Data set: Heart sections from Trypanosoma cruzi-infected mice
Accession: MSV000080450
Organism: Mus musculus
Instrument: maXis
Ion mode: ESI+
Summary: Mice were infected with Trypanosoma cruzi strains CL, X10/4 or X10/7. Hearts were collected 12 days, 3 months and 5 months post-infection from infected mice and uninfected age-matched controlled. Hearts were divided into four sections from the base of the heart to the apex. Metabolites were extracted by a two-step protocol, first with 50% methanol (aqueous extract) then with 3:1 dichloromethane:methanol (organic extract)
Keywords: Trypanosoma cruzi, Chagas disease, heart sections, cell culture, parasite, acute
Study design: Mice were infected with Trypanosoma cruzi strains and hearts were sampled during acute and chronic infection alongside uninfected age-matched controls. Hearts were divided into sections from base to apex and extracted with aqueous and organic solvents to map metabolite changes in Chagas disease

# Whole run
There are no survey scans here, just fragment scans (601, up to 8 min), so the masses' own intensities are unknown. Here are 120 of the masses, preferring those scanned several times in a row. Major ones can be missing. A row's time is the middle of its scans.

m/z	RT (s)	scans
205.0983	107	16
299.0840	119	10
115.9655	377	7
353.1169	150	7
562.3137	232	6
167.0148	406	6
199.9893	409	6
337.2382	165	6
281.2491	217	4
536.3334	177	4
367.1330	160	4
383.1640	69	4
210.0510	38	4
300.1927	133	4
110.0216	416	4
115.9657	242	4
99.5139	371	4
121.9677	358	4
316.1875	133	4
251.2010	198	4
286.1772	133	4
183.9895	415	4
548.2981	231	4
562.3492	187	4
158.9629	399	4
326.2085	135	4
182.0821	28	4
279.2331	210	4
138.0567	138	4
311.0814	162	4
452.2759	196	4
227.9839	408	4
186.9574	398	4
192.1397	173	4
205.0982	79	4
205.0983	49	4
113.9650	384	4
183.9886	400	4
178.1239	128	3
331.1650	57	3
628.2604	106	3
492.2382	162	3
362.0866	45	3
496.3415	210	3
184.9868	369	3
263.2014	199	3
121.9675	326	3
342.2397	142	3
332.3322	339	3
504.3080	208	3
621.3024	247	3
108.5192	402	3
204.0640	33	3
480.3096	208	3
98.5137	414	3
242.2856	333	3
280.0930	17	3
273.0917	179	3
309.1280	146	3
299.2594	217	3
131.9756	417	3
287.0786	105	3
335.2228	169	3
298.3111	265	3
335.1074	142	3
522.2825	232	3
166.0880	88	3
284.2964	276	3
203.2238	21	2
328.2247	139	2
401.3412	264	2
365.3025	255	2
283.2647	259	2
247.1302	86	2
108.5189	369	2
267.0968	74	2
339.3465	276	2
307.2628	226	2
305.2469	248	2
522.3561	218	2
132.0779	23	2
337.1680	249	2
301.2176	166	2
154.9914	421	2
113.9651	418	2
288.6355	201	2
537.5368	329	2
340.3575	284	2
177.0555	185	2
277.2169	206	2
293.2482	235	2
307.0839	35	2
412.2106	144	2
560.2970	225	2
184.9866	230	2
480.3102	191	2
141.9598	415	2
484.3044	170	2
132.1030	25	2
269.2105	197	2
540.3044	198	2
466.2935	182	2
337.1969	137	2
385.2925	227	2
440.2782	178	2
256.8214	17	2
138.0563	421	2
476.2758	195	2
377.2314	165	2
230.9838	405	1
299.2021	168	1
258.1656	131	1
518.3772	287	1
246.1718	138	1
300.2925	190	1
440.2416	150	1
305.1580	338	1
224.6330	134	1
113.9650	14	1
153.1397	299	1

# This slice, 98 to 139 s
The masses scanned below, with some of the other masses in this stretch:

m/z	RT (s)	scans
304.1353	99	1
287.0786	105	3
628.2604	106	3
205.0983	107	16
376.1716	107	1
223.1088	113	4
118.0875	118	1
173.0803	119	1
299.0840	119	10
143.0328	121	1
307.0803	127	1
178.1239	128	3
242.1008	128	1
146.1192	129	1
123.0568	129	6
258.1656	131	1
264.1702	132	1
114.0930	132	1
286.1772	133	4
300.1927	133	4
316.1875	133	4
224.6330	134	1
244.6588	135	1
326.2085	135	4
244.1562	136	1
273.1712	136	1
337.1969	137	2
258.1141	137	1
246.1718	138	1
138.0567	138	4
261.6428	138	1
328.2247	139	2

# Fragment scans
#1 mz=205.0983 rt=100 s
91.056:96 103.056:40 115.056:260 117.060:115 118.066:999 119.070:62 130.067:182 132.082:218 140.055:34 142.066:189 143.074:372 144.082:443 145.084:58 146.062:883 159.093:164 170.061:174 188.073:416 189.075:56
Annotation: [M+H]+ of C11H12N2O2, probably Tryptophan, NC(Cc1c[nH]c2ccccc12)C(=O)O. Likely class: Indoles and derivatives.
Chance of each structure for C11H12N2O2 [M+H]+: Tryptophan, NC(Cc1c[nH]c2ccccc12)C(=O)O 0.71; something else 0.29
Peaks: 188.073 = C11H10NO2+ (loss of NH3); 170.061 = C11H8NO+ (loss of H2O + NH3); 159.093 = C10H11N2+ tryptophan immonium; 146.062 = C9H8NO+ (loss of C2H5NO); 144.082 = C10H10N+ (loss of CH3NO2); 142.066 = C10H8N+ (loss of CH5NO2); 132.082 = C9H10N+ (loss of C2H3NO2); 130.067 = C9H8N+ indolylmethyl (quinolinium); 118.066 = C8H8N+ (loss of C3H5NO2); 115.056 = C9H7+ (loss of C2H6N2O2); 103.056 = C8H7+; 91.056 = C7H7+

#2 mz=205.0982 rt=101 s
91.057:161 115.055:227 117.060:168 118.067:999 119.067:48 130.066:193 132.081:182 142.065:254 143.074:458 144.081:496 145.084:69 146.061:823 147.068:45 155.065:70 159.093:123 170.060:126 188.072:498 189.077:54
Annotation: [M+H]+ of C11H12N2O2, probably Tryptophan, NC(Cc1c[nH]c2ccccc12)C(=O)O. Likely class: Indoles and derivatives.
Chance of each structure for C11H12N2O2 [M+H]+: Tryptophan, NC(Cc1c[nH]c2ccccc12)C(=O)O 0.71; something else 0.29
Peaks: 188.072 = C11H10NO2+ (loss of NH3); 170.060 = C11H8NO+ (loss of H2O + NH3); 159.093 = C10H11N2+ tryptophan immonium; 146.061 = C9H8NO+ (loss of C2H5NO); 144.081 = C10H10N+ (loss of CH3NO2); 142.065 = C10H8N+ (loss of CH5NO2); 132.081 = C9H10N+ (loss of C2H3NO2); 130.066 = C9H8N+ indolylmethyl (quinolinium); 118.067 = C8H8N+ (loss of C3H5NO2); 115.055 = C9H7+ (loss of C2H6N2O2); 91.057 = C7H7+

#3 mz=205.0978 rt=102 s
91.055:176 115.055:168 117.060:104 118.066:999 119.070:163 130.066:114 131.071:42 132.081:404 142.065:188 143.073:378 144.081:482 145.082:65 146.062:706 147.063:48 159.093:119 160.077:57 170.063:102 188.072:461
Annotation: [M+H]+ of C11H12N2O2, probably Tryptophan, NC(Cc1c[nH]c2ccccc12)C(=O)O. Likely class: Indoles and derivatives.
Chance of each structure for C11H12N2O2 [M+H]+: Tryptophan, NC(Cc1c[nH]c2ccccc12)C(=O)O 0.72; something else 0.28
Peaks: 188.072 = C11H10NO2+ (loss of NH3); 160.077 = C10H10NO+ (loss of CH3NO); 159.093 = C10H11N2+ tryptophan immonium; 146.062 = C9H8NO+ (loss of C2H5NO); 144.081 = C10H10N+ (loss of CH3NO2); 142.065 = C10H8N+ (loss of CH5NO2); 132.081 = C9H10N+ (loss of C2H3NO2); 130.066 = C9H8N+ indolylmethyl (quinolinium); 118.066 = C8H8N+ (loss of C3H5NO2); 115.055 = C9H7+ (loss of C2H6N2O2); 91.055 = C7H7+

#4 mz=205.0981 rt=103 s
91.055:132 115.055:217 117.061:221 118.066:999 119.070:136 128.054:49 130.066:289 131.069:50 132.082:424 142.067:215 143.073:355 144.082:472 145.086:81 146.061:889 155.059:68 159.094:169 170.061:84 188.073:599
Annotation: [M+H]+ of C11H12N2O2, probably Tryptophan, NC(Cc1c[nH]c2ccccc12)C(=O)O. Likely class: Indoles and derivatives.
Chance of each structure for C11H12N2O2 [M+H]+: Tryptophan, NC(Cc1c[nH]c2ccccc12)C(=O)O 0.71; something else 0.29
Peaks: 188.073 = C11H10NO2+ (loss of NH3); 170.061 = C11H8NO+ (loss of H2O + NH3); 159.094 = C10H11N2+ tryptophan immonium; 155.059 = C10H7N2+; 146.061 = C9H8NO+ (loss of C2H5NO); 144.082 = C10H10N+ (loss of CH3NO2); 142.067 = C10H8N+ (loss of CH5NO2); 132.082 = C9H10N+ (loss of C2H3NO2); 130.066 = C9H8N+ indolylmethyl (quinolinium); 118.066 = C8H8N+ (loss of C3H5NO2); 115.055 = C9H7+ (loss of C2H6N2O2); 91.055 = C7H7+

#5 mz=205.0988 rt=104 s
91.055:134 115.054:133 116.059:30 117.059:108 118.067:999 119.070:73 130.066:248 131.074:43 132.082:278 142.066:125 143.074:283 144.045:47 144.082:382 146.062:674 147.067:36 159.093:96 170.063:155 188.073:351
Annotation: [M+H]+ of C11H12N2O2, probably Tryptophan, NC(Cc1c[nH]c2ccccc12)C(=O)O. Likely class: Indoles and derivatives.
Chance of each structure for C11H12N2O2 [M+H]+: Tryptophan, NC(Cc1c[nH]c2ccccc12)C(=O)O 0.71; something else 0.29
Peaks: 188.073 = C11H10NO2+ (loss of NH3); 170.063 = C11H8NO+ (loss of H2O + NH3); 159.093 = C10H11N2+ tryptophan immonium; 146.062 = C9H8NO+ (loss of C2H5NO); 144.082 = C10H10N+ (loss of CH3NO2); 144.045 = C9H6NO+ (loss of C2H7NO); 142.066 = C10H8N+ (loss of CH5NO2); 132.082 = C9H10N+ (loss of C2H3NO2); 130.066 = C9H8N+ indolylmethyl (quinolinium); 118.067 = C8H8N+ (loss of C3H5NO2); 115.054 = C9H7+ (loss of C2H6N2O2); 91.055 = C7H7+

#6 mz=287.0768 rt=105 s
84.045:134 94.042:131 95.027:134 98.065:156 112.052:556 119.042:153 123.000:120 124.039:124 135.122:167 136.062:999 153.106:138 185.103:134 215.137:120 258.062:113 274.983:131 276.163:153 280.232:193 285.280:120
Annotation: Tentative composition C11H12N4NaO4+. Another ion of the same compound would help confirm this.

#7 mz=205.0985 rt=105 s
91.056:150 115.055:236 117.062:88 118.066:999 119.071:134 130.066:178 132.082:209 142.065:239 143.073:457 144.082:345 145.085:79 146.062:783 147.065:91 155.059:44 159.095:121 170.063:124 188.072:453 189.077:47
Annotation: Tentatively Tryptophan, NC(Cc1c[nH]c2ccccc12)C(=O)O (C11H12N2O2, [M+H]+). Likely class: Indoles and derivatives. A better scan would help confirm this.
Chance of each structure for C11H12N2O2 [M+H]+: Tryptophan, NC(Cc1c[nH]c2ccccc12)C(=O)O 0.66; something else 0.34
Peaks: 188.072 = C11H10NO2+ (loss of NH3); 170.063 = C11H8NO+ (loss of H2O + NH3); 146.062 = C9H8NO+ (loss of C2H5NO); 144.082 = C10H10N+ (loss of CH3NO2); 142.065 = C10H8N+ (loss of CH5NO2); 132.082 = C9H10N+ (loss of C2H3NO2); 130.066 = C9H8N+ (loss of C2H5NO2); 118.066 = C8H8N+ (loss of C3H5NO2); 115.055 = C9H7+ (loss of C2H6N2O2); 91.056 = C7H7+

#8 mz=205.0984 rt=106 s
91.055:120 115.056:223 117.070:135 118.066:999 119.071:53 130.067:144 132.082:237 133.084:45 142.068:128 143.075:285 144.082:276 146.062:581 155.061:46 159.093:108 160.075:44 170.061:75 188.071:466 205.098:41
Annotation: Tentatively Tryptophan, NC(Cc1c[nH]c2ccccc12)C(=O)O (C11H12N2O2, [M+H]+). Likely class: Indoles and derivatives. A better scan would help confirm this.
Chance of each structure for C11H12N2O2 [M+H]+: Tryptophan, NC(Cc1c[nH]c2ccccc12)C(=O)O 0.66; something else 0.34
Peaks: 205.098 = C11H13N2O2+ (precursor); 188.071 = C11H10NO2+ (loss of NH3); 170.061 = C11H8NO+ (loss of H2O + NH3); 160.075 = C10H10NO+ (loss of CH3NO); 159.093 = C10H11N2+ (loss of CH2O2); 155.061 = C10H7N2+; 146.062 = C9H8NO+ (loss of C2H5NO); 144.082 = C10H10N+ (loss of CH3NO2); 132.082 = C9H10N+ (loss of C2H3NO2); 130.067 = C9H8N+ (loss of C2H5NO2); 118.066 = C8H8N+ (loss of C3H5NO2); 117.070 = C9H9+ (loss of C2H4N2O2); 115.056 = C9H7+ (loss of C2H6N2O2); 91.055 = C7H7+

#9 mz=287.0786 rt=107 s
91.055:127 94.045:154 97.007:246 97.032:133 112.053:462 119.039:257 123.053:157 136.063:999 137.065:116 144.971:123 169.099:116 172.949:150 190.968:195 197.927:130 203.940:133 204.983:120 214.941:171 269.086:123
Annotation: Tentative composition C11H12N4NaO4+. Another ion of the same compound would help confirm this.
Peaks: 91.055 = C7H7+

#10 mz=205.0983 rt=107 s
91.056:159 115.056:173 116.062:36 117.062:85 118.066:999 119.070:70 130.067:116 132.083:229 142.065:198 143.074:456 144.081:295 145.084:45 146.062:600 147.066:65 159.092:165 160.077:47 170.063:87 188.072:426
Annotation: Tentatively Tryptophan, NC(Cc1c[nH]c2ccccc12)C(=O)O (C11H12N2O2, [M+H]+). Likely class: Indoles and derivatives. A better scan would help confirm this.
Chance of each structure for C11H12N2O2 [M+H]+: Tryptophan, NC(Cc1c[nH]c2ccccc12)C(=O)O 0.67; something else 0.33
Peaks: 188.072 = C11H10NO2+ (loss of NH3); 160.077 = C10H10NO+ (loss of CH3NO); 159.092 = C10H11N2+ (loss of CH2O2); 146.062 = C9H8NO+ (loss of C2H5NO); 144.081 = C10H10N+ (loss of CH3NO2); 142.065 = C10H8N+ (loss of CH5NO2); 132.083 = C9H10N+ (loss of C2H3NO2); 130.067 = C9H8N+ (loss of C2H5NO2); 118.066 = C8H8N+ (loss of C3H5NO2); 115.056 = C9H7+ (loss of C2H6N2O2); 91.056 = C7H7+

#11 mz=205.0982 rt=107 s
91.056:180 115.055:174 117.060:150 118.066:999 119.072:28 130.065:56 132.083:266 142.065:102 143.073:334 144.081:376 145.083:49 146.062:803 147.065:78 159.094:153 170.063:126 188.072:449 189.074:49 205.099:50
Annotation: [M+H]+ of C11H12N2O2, probably Tryptophan, NC(Cc1c[nH]c2ccccc12)C(=O)O. Likely class: Indoles and derivatives.
Chance of each structure for C11H12N2O2 [M+H]+: Tryptophan, NC(Cc1c[nH]c2ccccc12)C(=O)O 0.71; something else 0.29
Peaks: 205.099 = C11H13N2O2+ (precursor); 188.072 = C11H10NO2+ (loss of NH3); 170.063 = C11H8NO+ (loss of H2O + NH3); 159.094 = C10H11N2+ tryptophan immonium; 146.062 = C9H8NO+ (loss of C2H5NO); 144.081 = C10H10N+ (loss of CH3NO2); 142.065 = C10H8N+ (loss of CH5NO2); 132.083 = C9H10N+ (loss of C2H3NO2); 130.065 = C9H8N+ indolylmethyl (quinolinium); 118.066 = C8H8N+ (loss of C3H5NO2); 115.055 = C9H7+ (loss of C2H6N2O2); 91.056 = C7H7+

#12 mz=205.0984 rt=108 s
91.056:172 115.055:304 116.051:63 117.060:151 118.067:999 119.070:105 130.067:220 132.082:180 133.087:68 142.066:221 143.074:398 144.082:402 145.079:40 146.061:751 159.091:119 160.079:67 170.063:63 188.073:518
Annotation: [M+H]+ of C11H12N2O2, probably Tryptophan, NC(Cc1c[nH]c2ccccc12)C(=O)O. Likely class: Indoles and derivatives.
Chance of each structure for C11H12N2O2 [M+H]+: Tryptophan, NC(Cc1c[nH]c2ccccc12)C(=O)O 0.71; something else 0.29
Peaks: 188.073 = C11H10NO2+ (loss of NH3); 159.091 = C10H11N2+ tryptophan immonium; 146.061 = C9H8NO+ (loss of C2H5NO); 144.082 = C10H10N+ (loss of CH3NO2); 142.066 = C10H8N+ (loss of CH5NO2); 132.082 = C9H10N+ (loss of C2H3NO2); 130.067 = C9H8N+ indolylmethyl (quinolinium); 118.067 = C8H8N+ (loss of C3H5NO2); 116.051 = C8H6N+ (loss of C3H7NO2); 115.055 = C9H7+ (loss of C2H6N2O2); 91.056 = C7H7+

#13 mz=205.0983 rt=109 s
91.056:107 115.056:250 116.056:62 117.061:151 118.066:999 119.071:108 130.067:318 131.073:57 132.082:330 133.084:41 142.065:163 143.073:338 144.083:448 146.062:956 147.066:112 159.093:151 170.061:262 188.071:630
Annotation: [M+H]+ of C11H12N2O2, probably Tryptophan, NC(Cc1c[nH]c2ccccc12)C(=O)O. Likely class: Indoles and derivatives.
Chance of each structure for C11H12N2O2 [M+H]+: Tryptophan, NC(Cc1c[nH]c2ccccc12)C(=O)O 0.71; something else 0.29
Peaks: 188.071 = C11H10NO2+ (loss of NH3); 170.061 = C11H8NO+ (loss of H2O + NH3); 159.093 = C10H11N2+ tryptophan immonium; 146.062 = C9H8NO+ (loss of C2H5NO); 144.083 = C10H10N+ (loss of CH3NO2); 142.065 = C10H8N+ (loss of CH5NO2); 132.082 = C9H10N+ (loss of C2H3NO2); 130.067 = C9H8N+ indolylmethyl (quinolinium); 118.066 = C8H8N+ (loss of C3H5NO2); 115.056 = C9H7+ (loss of C2H6N2O2); 91.056 = C7H7+

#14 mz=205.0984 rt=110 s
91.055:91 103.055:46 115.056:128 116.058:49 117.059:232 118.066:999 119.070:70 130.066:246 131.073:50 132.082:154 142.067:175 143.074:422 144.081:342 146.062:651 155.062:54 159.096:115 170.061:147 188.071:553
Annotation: Tentatively Tryptophan, NC(Cc1c[nH]c2ccccc12)C(=O)O (C11H12N2O2, [M+H]+). Likely class: Indoles and derivatives. A better scan would help confirm this.
Chance of each structure for C11H12N2O2 [M+H]+: Tryptophan, NC(Cc1c[nH]c2ccccc12)C(=O)O 0.67; something else 0.33
Peaks: 188.071 = C11H10NO2+ (loss of NH3); 170.061 = C11H8NO+ (loss of H2O + NH3); 155.062 = C10H7N2+; 146.062 = C9H8NO+ (loss of C2H5NO); 144.081 = C10H10N+ (loss of CH3NO2); 142.067 = C10H8N+ (loss of CH5NO2); 132.082 = C9H10N+ (loss of C2H3NO2); 130.066 = C9H8N+ (loss of C2H5NO2); 118.066 = C8H8N+ (loss of C3H5NO2); 115.056 = C9H7+ (loss of C2H6N2O2); 103.055 = C8H7+; 91.055 = C7H7+

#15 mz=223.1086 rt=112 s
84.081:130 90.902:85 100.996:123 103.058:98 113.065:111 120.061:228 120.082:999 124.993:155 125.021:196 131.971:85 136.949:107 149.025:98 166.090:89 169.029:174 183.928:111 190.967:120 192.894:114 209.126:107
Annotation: Ion formula C11H15N2O3+; adduct and structure open. A better scan would help confirm this. Some main peaks are unassigned, so the spectrum may be mixed.

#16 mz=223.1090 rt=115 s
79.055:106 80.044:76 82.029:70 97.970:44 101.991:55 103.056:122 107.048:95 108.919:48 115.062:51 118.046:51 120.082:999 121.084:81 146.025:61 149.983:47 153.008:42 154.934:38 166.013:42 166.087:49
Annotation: Ion C11H15N2O3+, likely [M+H]+ of C11H14N2O3; structure open.
Chance of each structure for C11H14N2O3 [M+H]+: Glycyl-phenylalanine, NCC(=O)NC(Cc1ccccc1)C(=O)O 0.23; 2-(methylcarbamoylamino)-3-phenylpropanoic acid, CNC(=O)NC(Cc1ccccc1)C(=O)O 0.03; something else 0.74
Peaks: 166.087 = C9H12NO2+ (loss of C2H3NO); 120.082 = C8H10N+; 107.048 = C7H7O+; 103.056 = C8H7+; 82.029 = C4H4NO+; 79.055 = C6H7+

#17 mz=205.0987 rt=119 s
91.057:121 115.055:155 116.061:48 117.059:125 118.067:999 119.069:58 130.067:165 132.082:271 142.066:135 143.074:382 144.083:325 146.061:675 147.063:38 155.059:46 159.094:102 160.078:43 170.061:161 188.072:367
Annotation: Tentatively Tryptophan, NC(Cc1c[nH]c2ccccc12)C(=O)O or a related isomer (C11H12N2O2, [M+H]+). A better scan would help confirm this.
Chance of each structure for C11H12N2O2 [M+H]+: Tryptophan, NC(Cc1c[nH]c2ccccc12)C(=O)O 0.45; something else 0.55
Peaks: 188.072 = C11H10NO2+ (loss of NH3); 170.061 = C11H8NO+ (loss of H2O + NH3); 160.078 = C10H10NO+ (loss of CH3NO); 159.094 = C10H11N2+ (loss of CH2O2); 155.059 = C10H7N2+; 146.061 = C9H8NO+ (loss of C2H5NO); 144.083 = C10H10N+ (loss of CH3NO2); 142.066 = C10H8N+ (loss of CH5NO2); 132.082 = C9H10N+ (loss of C2H3NO2); 130.067 = C9H8N+ (loss of C2H5NO2); 118.067 = C8H8N+ (loss of C3H5NO2); 115.055 = C9H7+ (loss of C2H6N2O2)

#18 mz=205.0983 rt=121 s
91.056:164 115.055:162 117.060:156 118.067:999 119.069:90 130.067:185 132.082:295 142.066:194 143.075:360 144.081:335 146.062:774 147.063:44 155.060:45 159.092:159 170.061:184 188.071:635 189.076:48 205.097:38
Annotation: Tentatively Tryptophan, NC(Cc1c[nH]c2ccccc12)C(=O)O (C11H12N2O2, [M+H]+). Likely class: Indoles and derivatives. A better scan would help confirm this.
Chance of each structure for C11H12N2O2 [M+H]+: Tryptophan, NC(Cc1c[nH]c2ccccc12)C(=O)O 0.65; something else 0.35
Peaks: 205.097 = C11H13N2O2+ (precursor); 188.071 = C11H10NO2+ (loss of NH3); 170.061 = C11H8NO+ (loss of H2O + NH3); 159.092 = C10H11N2+ (loss of CH2O2); 155.060 = C10H7N2+; 146.062 = C9H8NO+ (loss of C2H5NO); 144.081 = C10H10N+ (loss of CH3NO2); 142.066 = C10H8N+ (loss of CH5NO2); 132.082 = C9H10N+ (loss of C2H3NO2); 130.067 = C9H8N+ (loss of C2H5NO2); 118.067 = C8H8N+ (loss of C3H5NO2); 115.055 = C9H7+ (loss of C2H6N2O2); 91.056 = C7H7+

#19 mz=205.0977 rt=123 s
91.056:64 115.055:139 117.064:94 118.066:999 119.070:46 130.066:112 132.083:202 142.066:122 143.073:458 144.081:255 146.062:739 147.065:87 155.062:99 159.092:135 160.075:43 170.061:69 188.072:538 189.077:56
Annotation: Tentatively Tryptophan, NC(Cc1c[nH]c2ccccc12)C(=O)O (C11H12N2O2, [M+H]+). A better scan would help confirm this.
Chance of each structure for C11H12N2O2 [M+H]+: Tryptophan, NC(Cc1c[nH]c2ccccc12)C(=O)O 0.55; something else 0.45
Peaks: 188.072 = C11H10NO2+ (loss of NH3); 170.061 = C11H8NO+ (loss of H2O + NH3); 160.075 = C10H10NO+ (loss of CH3NO); 159.092 = C10H11N2+ (loss of CH2O2); 155.062 = C10H7N2+; 146.062 = C9H8NO+ (loss of C2H5NO); 144.081 = C10H10N+ (loss of CH3NO2); 142.066 = C10H8N+ (loss of CH5NO2); 132.083 = C9H10N+ (loss of C2H3NO2); 130.066 = C9H8N+ (loss of C2H5NO2); 118.066 = C8H8N+ (loss of C3H5NO2); 115.055 = C9H7+ (loss of C2H6N2O2); 91.056 = C7H7+

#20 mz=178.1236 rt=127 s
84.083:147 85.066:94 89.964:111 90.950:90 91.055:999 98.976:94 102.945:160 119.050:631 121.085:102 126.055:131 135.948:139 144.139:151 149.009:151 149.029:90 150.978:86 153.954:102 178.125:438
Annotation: Ion formula C11H16NO+; adduct and structure open. A better scan would help confirm this.
Chance of each structure for C11H16NO [M]+: (2-formylphenyl)methyl-trimethylazanium, C[N+](C)(C)Cc1ccccc1C=O 0.34; (4-formylphenyl)methyl-trimethylazanium, C[N+](C)(C)Cc1ccc(C=O)cc1 0.22; trimethyl-(2-oxo-1-phenylethyl)azanium, C[N+](C)(C)C(C=O)c1ccccc1 0.05; trimethyl(phenacyl)azanium, C[N+](C)(C)CC(=O)c1ccccc1 0.04; something else 0.35
Peaks: 178.125 = C11H16NO+ (precursor); 119.050 = C8H7O+ (loss of C3H9N); 91.055 = C7H7+ (loss of C4H9NO); 85.066 = C5H9O+ (loss of C6H7N); 84.083 = C5H10N+ (loss of C6H6O)

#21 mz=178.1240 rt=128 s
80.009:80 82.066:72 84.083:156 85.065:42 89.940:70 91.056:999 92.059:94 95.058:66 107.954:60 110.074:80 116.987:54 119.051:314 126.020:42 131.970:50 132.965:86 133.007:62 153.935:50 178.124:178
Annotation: Ion formula C11H16NO+; adduct and structure open. A better scan would help confirm this.
Chance of each structure for C11H16NO [M]+: (2-formylphenyl)methyl-trimethylazanium, C[N+](C)(C)Cc1ccccc1C=O 0.31; (4-formylphenyl)methyl-trimethylazanium, C[N+](C)(C)Cc1ccc(C=O)cc1 0.20; trimethyl-(2-oxo-1-phenylethyl)azanium, C[N+](C)(C)C(C=O)c1ccccc1 0.04; trimethyl(phenacyl)azanium, C[N+](C)(C)CC(=O)c1ccccc1 0.04; something else 0.41
Peaks: 178.124 = C11H16NO+ (precursor); 119.051 = C8H7O+ (loss of C3H9N); 91.056 = C7H7+ (loss of C4H9NO); 85.065 = C5H9O+ (loss of C6H7N); 84.083 = C5H10N+ (loss of C6H6O); 82.066 = C5H8N+ (loss of C6H8O)

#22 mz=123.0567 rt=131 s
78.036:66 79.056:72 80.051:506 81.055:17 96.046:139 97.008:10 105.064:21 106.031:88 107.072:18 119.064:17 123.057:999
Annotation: Tentatively Nicotinamide, NC(=O)c1cccnc1 (C6H6N2O, [M+H]+). A better scan would help confirm this.
Chance of each structure for C6H6N2O [M+H]+: Nicotinamide, NC(=O)c1cccnc1 0.62; something else 0.38
Peaks: 123.057 = C6H7N2O+ (precursor); 106.031 = C6H4NO+ (loss of NH3); 96.046 = C5H6NO+ (loss of HCN); 80.051 = C5H6N+ (loss of HNCO); 78.036 = C5H4N+ (loss of CH3NO)

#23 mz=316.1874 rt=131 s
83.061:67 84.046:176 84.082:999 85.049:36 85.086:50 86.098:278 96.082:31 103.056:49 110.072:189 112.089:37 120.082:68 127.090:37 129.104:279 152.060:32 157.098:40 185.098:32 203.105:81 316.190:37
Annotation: Ion C14H26N3O5+, likely [M+H]+ of C14H25N3O5; structure open. A better scan would help confirm this.
Peaks: 316.190 = C14H26N3O5+ (precursor); 203.105 = C8H15N2O4+; 157.098 = C7H13N2O2+; 129.104 = C6H13N2O+; 120.082 = C8H10N+; 110.072 = C5H8N3+; 103.056 = C8H7+; 86.098 = C5H12N+; 84.082 = C5H10N+; 84.046 = C4H6NO+; 83.061 = C4H7N2+

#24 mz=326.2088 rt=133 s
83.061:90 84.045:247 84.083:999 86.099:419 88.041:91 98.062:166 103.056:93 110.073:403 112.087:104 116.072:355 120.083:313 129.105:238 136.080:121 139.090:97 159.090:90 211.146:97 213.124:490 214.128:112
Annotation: Ion C16H28N3O4+, likely [M+H]+ of C16H27N3O4; structure open. A better scan would help confirm this.
Chance of each structure for C16H27N3O4 [M+H]+: Ile-Pro-Pro, CCC(C)C(N)C(=O)N1CCCC1C(=O)N1CCCC1C(=O)O 0.24; Leu-Pro-Pro, CC(C)CC(N)C(=O)N1CCCC1C(=O)N1CCCC1C(=O)O 0.15; something else 0.61
Peaks: 213.124 = C10H17N2O3+; 211.146 = C11H19N2O2+; 129.105 = C6H13N2O+; 120.083 = C8H10N+; 116.072 = C5H10NO2+; 112.087 = C5H10N3+; 110.073 = C5H8N3+; 103.056 = C8H7+; 98.062 = C5H8NO+; 88.041 = C3H6NO2+; 86.099 = C5H12N+; 84.083 = C5H10N+; 84.045 = C4H6NO+; 83.061 = C4H7N2+

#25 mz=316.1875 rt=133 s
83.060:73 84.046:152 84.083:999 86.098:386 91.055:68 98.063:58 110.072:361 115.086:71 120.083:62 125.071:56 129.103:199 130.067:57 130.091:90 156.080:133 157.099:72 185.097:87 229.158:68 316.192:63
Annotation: Ion C14H26N3O5+, likely [M+H]+ of C14H25N3O5; structure open. A better scan would help confirm this.
Peaks: 316.192 = C14H26N3O5+ (precursor); 185.097 = C13H13O+; 157.099 = C7H13N2O2+; 156.080 = C11H10N+; 130.067 = C9H8N+; 129.103 = C6H13N2O+; 125.071 = C6H9N2O+; 120.083 = C8H10N+; 115.086 = C5H11N2O+; 110.072 = C5H8N3+; 91.055 = C7H7+; 86.098 = C5H12N+; 84.083 = C5H10N+; 84.046 = C4H6NO+; 83.060 = C4H7N2+

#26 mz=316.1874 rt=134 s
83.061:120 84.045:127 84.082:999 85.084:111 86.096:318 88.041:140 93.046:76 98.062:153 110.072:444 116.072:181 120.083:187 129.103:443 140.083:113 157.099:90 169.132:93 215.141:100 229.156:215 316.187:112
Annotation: Ion C14H26N3O5+, likely [M+H]+ of C14H25N3O5; structure open.
Peaks: 316.187 = C14H26N3O5+ (precursor); 229.156 = C11H21N2O3+ (loss of C3H5NO2); 215.141 = C10H19N2O3+; 157.099 = C7H13N2O2+; 140.083 = C6H10N3O+; 129.103 = C6H13N2O+; 120.083 = C8H10N+; 116.072 = C5H10NO2+; 110.072 = C5H8N3+; 98.062 = C5H8NO+; 93.046 = C5H5N2+; 88.041 = C3H6NO2+; 86.096 = C5H12N+; 84.082 = C5H10N+; 84.045 = C4H6NO+; 83.061 = C4H7N2+

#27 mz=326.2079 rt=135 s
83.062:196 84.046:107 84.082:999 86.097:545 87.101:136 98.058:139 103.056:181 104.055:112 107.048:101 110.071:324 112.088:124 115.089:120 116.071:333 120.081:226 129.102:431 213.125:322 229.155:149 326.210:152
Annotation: Tentative composition C16H28N3O4+.
Chance of each structure for C16H27N3O4 [M+H]+: Ile-Pro-Pro, CCC(C)C(N)C(=O)N1CCCC1C(=O)N1CCCC1C(=O)O 0.37; Leu-Pro-Pro, CC(C)CC(N)C(=O)N1CCCC1C(=O)N1CCCC1C(=O)O 0.04; something else 0.59
Peaks: 326.210 = C16H28N3O4+ (precursor); 229.155 = C11H21N2O3+ (loss of C5H7NO); 213.125 = C10H17N2O3+; 129.102 = C6H13N2O+; 120.081 = C8H10N+; 116.071 = C5H10NO2+; 112.088 = C5H10N3+; 110.071 = C5H8N3+; 103.056 = C8H7+; 86.097 = C5H12N+; 84.082 = C5H10N+; 84.046 = C4H6NO+; 83.062 = C4H7N2+

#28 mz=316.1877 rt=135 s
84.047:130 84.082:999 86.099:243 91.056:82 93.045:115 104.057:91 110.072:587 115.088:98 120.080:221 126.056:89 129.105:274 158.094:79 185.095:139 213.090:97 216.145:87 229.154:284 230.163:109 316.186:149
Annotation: Ion C14H26N3O5+, likely [M+H]+ of C14H25N3O5; structure open. A better scan would help confirm this.
Peaks: 316.186 = C14H26N3O5+ (precursor); 229.154 = C11H21N2O3+ (loss of C3H5NO2); 158.094 = C6H12N3O2+; 129.105 = C6H13N2O+; 126.056 = C6H8NO2+; 120.080 = C8H10N+; 115.088 = C5H11N2O+; 110.072 = C5H8N3+; 93.045 = C5H5N2+; 91.056 = C7H7+; 86.099 = C5H12N+; 84.082 = C5H10N+; 84.047 = C4H6NO+

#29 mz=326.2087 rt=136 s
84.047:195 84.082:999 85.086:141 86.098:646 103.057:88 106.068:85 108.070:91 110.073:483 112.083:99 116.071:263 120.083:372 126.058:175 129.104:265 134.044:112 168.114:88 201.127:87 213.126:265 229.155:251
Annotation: Tentative composition C16H28N3O4+. A better scan would help confirm this.
Chance of each structure for C16H27N3O4 [M+H]+: Ile-Pro-Pro, CCC(C)C(N)C(=O)N1CCCC1C(=O)N1CCCC1C(=O)O 0.24; Leu-Pro-Pro, CC(C)CC(N)C(=O)N1CCCC1C(=O)N1CCCC1C(=O)O 0.15; something else 0.61
Peaks: 229.155 = C11H21N2O3+ (loss of C5H7NO); 201.127 = C14H17O+; 168.114 = C8H14N3O+; 134.044 = C4H8NO4+; 129.104 = C6H13N2O+; 120.083 = C8H10N+; 116.071 = C5H10NO2+; 110.073 = C5H8N3+; 103.057 = C8H7+; 86.098 = C5H12N+; 84.082 = C5H10N+

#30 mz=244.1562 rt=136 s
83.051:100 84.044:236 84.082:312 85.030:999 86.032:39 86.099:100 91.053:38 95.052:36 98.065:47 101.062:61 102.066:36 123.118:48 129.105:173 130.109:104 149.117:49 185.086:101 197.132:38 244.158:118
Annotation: Ion formula C12H22NO4+; adduct and structure open.
Peaks: 244.158 = C12H22NO4+ (precursor); 149.117 = C7H17O3+ (loss of C5H5NO); 123.118 = C9H15+; 101.062 = C5H9O2+; 86.099 = C5H12N+; 85.030 = C4H5O2+; 84.082 = C5H10N+; 84.044 = C4H6NO+; 83.051 = C5H7O+

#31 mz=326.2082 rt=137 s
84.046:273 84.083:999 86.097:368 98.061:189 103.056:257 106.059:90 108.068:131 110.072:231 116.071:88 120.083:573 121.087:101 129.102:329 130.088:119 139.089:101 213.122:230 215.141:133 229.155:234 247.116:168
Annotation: Tentative composition C16H28N3O4+. A better scan would help confirm this.
Chance of each structure for C16H27N3O4 [M+H]+: Ile-Pro-Pro, CCC(C)C(N)C(=O)N1CCCC1C(=O)N1CCCC1C(=O)O 0.24; Leu-Pro-Pro, CC(C)CC(N)C(=O)N1CCCC1C(=O)N1CCCC1C(=O)O 0.15; something else 0.61
Peaks: 229.155 = C11H21N2O3+ (loss of C5H7NO); 215.141 = C10H19N2O3+; 213.122 = C10H17N2O3+; 139.089 = C7H11N2O+; 130.088 = C6H12NO2+; 129.102 = C6H13N2O+; 120.083 = C8H10N+; 116.071 = C5H10NO2+; 110.072 = C5H8N3+; 103.056 = C8H7+; 98.061 = C5H8NO+; 86.097 = C5H12N+; 84.083 = C5H10N+; 84.046 = C4H6NO+

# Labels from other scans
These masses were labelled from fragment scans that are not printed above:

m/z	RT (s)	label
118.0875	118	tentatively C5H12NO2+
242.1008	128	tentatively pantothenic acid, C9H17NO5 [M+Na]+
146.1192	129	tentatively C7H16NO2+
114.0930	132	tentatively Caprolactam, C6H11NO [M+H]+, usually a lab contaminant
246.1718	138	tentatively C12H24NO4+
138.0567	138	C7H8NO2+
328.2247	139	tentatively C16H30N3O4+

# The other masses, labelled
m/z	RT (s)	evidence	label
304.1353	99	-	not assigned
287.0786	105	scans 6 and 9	tentatively C11H12N4NaO4+
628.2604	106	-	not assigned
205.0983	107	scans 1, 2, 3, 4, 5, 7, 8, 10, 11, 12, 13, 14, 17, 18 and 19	likely Tryptophan, C11H12N2O2 [M+H]+
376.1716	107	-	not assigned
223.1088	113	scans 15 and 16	probably C11H14N2O3 [M+H]+
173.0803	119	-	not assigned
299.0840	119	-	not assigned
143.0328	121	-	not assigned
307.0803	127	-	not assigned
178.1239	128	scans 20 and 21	probably C11H16NO+
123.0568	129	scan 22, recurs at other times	tentatively Nicotinamide, C6H6N2O [M+H]+ (perhaps background, or a peak's tail)
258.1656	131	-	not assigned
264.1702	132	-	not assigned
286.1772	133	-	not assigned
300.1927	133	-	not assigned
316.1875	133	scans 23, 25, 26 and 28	probably C14H25N3O5 [M+H]+
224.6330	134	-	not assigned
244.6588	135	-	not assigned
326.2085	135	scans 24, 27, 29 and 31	probably C16H27N3O4 [M+H]+
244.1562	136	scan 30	C12H22NO4+
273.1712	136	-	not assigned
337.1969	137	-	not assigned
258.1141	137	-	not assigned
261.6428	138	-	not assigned